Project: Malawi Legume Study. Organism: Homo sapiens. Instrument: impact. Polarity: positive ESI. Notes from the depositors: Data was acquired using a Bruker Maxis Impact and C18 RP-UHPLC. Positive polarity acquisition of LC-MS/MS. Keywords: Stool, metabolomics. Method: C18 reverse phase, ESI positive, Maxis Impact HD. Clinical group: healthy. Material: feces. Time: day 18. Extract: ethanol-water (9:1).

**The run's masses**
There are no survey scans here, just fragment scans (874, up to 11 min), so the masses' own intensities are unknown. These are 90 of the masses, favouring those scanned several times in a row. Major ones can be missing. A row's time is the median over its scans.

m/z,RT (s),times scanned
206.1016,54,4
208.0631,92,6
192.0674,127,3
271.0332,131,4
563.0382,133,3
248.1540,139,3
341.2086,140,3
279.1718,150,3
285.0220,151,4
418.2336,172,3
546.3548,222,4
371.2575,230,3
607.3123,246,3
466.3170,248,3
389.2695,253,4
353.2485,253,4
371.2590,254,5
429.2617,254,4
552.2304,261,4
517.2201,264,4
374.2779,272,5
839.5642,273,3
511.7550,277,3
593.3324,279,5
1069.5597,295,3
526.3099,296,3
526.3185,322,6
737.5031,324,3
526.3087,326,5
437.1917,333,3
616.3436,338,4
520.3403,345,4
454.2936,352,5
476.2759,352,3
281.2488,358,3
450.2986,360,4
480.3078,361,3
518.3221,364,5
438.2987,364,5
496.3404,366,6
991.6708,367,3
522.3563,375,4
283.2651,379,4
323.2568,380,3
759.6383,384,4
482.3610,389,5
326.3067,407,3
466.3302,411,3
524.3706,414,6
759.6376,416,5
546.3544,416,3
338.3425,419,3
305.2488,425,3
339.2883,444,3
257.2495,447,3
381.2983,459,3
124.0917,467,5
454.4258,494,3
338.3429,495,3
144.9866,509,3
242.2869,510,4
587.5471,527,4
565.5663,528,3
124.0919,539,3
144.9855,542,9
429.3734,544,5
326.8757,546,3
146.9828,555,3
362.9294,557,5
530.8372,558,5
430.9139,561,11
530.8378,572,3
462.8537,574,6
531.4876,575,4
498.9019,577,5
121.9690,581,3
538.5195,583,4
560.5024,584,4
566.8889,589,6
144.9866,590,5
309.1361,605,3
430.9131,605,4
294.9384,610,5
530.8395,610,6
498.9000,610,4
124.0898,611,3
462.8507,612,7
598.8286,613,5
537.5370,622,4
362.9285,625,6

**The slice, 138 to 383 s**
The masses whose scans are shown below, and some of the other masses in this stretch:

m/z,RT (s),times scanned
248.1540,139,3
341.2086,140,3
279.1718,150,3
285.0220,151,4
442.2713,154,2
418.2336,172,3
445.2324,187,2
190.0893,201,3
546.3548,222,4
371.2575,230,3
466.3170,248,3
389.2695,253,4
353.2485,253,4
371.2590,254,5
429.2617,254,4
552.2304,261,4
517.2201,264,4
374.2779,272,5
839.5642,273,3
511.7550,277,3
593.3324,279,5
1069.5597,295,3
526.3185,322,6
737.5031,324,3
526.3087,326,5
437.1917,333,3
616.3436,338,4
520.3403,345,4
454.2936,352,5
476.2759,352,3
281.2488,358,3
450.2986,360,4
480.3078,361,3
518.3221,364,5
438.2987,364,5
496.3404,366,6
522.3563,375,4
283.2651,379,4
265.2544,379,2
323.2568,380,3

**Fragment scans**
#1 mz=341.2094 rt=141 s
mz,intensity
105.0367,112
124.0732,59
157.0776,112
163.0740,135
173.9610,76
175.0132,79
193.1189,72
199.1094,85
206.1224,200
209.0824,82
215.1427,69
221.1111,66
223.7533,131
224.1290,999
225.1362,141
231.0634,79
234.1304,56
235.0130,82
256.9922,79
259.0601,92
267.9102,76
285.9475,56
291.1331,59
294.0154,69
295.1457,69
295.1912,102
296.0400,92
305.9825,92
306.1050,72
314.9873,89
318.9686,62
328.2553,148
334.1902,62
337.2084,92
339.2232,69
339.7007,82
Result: Tentative composition C17H29N2O5+. This scan alone may not settle the call.
Fragment ions:
  m/z 193.1189 C7H17N2O4+
  m/z 199.1094 C9H15N2O3+
  m/z 209.0824 C11H13O4+
  m/z 215.1427 C15H19O+
  m/z 224.1290 C12H18NO3+

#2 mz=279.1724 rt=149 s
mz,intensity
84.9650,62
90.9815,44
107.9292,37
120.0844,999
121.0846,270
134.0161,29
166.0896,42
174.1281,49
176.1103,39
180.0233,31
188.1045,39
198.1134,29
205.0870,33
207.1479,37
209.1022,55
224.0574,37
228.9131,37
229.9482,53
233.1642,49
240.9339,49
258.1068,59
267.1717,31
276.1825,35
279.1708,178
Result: Tentative composition C15H23N2O3+. Much of the strong signal is not assigned to this ion.

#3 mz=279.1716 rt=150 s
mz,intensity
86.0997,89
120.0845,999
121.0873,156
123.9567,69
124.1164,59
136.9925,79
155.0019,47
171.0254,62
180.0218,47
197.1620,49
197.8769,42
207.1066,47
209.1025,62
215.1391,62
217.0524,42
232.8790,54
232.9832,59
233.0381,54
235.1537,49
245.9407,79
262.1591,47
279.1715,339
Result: Likely formula C15H22N2O3 ([M+H]+, ion C15H23N2O3+). Much of the strong signal is not assigned to this ion.

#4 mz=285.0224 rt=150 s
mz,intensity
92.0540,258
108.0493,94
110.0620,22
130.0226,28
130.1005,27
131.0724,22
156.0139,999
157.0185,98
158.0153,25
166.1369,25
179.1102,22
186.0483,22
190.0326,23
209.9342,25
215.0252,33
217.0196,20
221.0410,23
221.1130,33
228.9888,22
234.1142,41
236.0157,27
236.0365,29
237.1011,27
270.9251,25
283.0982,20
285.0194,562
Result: The ion is C10H10ClN4O2S+. This scan alone may not settle the call. Much of the strong signal is not assigned to this ion.

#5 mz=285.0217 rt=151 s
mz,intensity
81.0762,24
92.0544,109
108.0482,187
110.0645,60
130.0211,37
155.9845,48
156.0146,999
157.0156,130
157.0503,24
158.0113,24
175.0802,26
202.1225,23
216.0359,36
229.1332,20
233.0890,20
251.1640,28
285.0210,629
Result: The ion is C10H10ClN4O2S+. This scan alone may not settle the call. Much of the strong signal is not assigned to this ion.

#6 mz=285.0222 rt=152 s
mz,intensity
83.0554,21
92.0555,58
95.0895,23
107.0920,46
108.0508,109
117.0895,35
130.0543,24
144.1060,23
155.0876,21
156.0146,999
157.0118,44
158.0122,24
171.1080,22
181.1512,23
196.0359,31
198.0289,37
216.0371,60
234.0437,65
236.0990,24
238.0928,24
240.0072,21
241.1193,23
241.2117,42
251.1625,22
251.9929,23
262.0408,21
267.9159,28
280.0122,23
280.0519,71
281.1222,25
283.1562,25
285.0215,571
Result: Tentative composition C10H10ClN4O2S+. Much of the strong signal is not assigned to this ion.

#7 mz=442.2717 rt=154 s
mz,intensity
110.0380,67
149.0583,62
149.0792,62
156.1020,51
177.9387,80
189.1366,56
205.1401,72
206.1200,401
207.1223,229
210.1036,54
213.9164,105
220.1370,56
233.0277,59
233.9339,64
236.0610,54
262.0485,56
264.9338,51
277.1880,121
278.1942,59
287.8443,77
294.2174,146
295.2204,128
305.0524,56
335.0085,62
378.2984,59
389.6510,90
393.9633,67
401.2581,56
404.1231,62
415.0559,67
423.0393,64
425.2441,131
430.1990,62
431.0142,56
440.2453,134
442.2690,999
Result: Tentative composition C25H36N3O4+. This scan alone may not settle the call.

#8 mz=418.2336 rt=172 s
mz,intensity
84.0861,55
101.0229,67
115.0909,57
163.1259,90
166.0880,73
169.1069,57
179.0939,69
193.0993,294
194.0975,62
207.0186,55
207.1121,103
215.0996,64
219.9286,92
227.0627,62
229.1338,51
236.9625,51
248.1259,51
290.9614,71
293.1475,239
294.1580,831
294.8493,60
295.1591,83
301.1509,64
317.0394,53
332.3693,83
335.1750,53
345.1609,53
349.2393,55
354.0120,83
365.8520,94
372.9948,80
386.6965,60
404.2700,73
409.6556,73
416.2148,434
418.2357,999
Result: Tentative composition C23H28N7O+. This scan alone may not settle the call.

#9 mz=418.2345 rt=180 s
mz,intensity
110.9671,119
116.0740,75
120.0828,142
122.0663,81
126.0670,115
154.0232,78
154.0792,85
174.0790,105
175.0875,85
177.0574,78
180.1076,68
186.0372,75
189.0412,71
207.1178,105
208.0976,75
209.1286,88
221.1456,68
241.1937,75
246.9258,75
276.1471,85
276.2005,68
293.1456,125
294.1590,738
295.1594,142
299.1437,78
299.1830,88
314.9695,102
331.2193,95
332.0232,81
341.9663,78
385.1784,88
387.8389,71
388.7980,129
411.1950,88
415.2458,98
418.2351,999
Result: Tentative composition C23H28N7O+. This scan alone may not settle the call.

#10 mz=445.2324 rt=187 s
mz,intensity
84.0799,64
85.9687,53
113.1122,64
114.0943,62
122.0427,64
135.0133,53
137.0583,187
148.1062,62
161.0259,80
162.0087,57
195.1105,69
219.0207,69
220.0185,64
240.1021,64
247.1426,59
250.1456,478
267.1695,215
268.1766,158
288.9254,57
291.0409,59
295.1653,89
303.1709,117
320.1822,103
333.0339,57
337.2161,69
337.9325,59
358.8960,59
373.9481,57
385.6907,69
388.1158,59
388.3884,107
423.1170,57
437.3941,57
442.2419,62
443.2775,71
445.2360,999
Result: The ion is C24H33N2O6+. This scan alone may not settle the call.

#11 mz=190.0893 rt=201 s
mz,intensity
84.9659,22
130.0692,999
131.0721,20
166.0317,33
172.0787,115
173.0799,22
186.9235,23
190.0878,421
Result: Likely formula C8H15NO2S ([M+H]+, ion C8H16NO2S+). This scan alone may not settle the call.
Fragment ions:
  m/z 130.0692 C6H12NS+ loss of C2H4O2
  m/z 172.0787 C8H14NOS+ loss of H2O
  m/z 190.0878 C8H16NO2S+ precursor

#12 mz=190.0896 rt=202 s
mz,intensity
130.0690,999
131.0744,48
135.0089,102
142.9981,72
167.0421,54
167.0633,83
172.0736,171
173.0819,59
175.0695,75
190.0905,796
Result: Tentative composition C8H16NO2S+. This scan alone may not settle the call.
Fragment ions:
  m/z 130.0690 C6H12NS+ loss of C2H4O2
  m/z 190.0905 C8H16NO2S+ precursor

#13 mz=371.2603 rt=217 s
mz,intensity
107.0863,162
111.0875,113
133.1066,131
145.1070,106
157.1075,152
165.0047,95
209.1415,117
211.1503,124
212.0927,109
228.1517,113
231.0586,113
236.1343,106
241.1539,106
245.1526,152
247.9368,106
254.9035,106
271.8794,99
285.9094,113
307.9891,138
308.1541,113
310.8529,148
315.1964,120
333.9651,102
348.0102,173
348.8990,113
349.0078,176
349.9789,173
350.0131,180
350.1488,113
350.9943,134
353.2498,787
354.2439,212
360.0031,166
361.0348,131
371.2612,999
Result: The ion is C24H35O3+. This scan alone may not settle the call. Much of the strong signal is not assigned to this ion.

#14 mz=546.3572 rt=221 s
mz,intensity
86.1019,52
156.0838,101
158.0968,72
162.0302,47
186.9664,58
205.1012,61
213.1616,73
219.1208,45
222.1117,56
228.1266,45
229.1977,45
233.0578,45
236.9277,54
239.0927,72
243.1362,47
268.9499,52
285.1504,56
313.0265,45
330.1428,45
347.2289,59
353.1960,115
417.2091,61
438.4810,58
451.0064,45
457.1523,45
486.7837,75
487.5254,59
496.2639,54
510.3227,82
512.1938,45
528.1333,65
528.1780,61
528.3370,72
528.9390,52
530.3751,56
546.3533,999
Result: Tentative composition C30H48N3O6+. This scan alone may not settle the call.

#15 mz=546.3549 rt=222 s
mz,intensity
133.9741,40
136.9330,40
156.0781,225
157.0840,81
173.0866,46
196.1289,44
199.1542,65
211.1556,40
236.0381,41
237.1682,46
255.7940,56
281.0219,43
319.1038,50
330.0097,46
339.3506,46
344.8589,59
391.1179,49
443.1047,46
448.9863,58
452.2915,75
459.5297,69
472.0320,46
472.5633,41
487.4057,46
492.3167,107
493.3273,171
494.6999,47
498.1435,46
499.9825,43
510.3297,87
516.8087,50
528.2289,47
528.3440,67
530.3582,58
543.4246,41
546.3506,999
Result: Tentative composition C30H48N3O6+.

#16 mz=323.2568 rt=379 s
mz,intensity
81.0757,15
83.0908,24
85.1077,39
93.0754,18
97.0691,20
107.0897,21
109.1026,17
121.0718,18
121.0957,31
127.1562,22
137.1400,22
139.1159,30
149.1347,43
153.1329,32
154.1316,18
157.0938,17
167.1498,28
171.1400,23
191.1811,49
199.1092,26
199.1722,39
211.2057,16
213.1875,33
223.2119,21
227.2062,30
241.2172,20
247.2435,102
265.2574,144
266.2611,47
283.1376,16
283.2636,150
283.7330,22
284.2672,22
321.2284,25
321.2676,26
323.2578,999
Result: Tentative composition C20H35O3+.

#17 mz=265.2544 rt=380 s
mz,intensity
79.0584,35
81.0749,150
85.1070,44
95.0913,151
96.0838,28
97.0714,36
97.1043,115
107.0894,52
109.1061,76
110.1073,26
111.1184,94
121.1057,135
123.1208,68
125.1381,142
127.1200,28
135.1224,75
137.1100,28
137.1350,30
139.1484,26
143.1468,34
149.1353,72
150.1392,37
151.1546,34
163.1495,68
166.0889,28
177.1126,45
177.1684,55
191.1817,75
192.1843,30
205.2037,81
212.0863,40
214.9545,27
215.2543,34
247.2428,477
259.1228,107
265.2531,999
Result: Tentative composition C18H33O+.

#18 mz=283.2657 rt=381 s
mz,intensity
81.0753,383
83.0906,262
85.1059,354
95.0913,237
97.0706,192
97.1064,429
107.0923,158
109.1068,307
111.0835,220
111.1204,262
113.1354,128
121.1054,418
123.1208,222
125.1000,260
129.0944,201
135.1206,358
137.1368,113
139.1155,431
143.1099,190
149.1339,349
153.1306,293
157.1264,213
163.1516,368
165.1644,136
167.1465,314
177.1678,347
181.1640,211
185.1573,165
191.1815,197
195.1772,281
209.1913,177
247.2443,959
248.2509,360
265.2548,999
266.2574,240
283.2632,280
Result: The ion is C18H35O2+. This scan alone may not settle the call. Much of the strong signal is not assigned to this ion.

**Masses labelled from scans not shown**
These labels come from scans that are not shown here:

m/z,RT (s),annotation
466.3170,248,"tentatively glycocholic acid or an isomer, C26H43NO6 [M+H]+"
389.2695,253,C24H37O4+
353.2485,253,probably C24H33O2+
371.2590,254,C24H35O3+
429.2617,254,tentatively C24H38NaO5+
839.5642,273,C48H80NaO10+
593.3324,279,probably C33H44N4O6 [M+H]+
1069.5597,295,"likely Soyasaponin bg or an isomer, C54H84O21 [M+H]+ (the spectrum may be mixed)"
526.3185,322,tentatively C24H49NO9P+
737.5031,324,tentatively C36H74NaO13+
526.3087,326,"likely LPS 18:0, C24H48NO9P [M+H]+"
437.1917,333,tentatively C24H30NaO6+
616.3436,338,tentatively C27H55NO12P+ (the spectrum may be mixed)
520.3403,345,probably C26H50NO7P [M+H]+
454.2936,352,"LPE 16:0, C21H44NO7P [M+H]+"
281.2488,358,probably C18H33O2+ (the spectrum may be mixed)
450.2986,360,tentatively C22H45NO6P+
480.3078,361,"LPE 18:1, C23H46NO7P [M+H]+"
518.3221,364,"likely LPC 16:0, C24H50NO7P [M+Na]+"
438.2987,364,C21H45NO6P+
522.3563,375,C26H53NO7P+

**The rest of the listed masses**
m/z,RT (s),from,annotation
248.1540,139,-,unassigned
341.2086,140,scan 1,tentatively C17H29N2O5+
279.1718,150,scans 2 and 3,probably C15H22N2O3 [M+H]+ (the spectrum may be mixed)
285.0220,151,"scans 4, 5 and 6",probably C10H10ClN4O2S+ (the spectrum may be mixed)
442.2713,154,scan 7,tentatively C25H36N3O4+
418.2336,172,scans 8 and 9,tentatively C23H28N7O+
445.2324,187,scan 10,probably C24H33N2O6+
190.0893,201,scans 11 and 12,probably C8H15NO2S [M+H]+
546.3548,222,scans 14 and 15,tentatively C30H48N3O6+
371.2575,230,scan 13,probably C24H35O3+ (the spectrum may be mixed)
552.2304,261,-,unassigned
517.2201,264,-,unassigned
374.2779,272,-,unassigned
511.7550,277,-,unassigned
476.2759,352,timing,probably [M+Na]+ of the molecule that gives 454.2936 (LPE 16:0)
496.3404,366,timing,probably [M+H]+ of the molecule that gives 518.3221 (likely LPC 16:0)
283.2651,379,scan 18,probably C18H35O2+ (the spectrum may be mixed)
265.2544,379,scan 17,tentatively C18H33O+
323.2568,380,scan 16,tentatively C20H35O3+

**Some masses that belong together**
- At 352 s, 2 masses probably come from one molecule, LPE 16:0 (C21H44NO7P): 454.2936 [M+H]+ and 476.2759 [M+Na]+.
- At 364 s, 2 masses probably come from one molecule, likely LPC 16:0 (C24H50NO7P): 518.3221 [M+Na]+ and 496.3404 [M+H]+.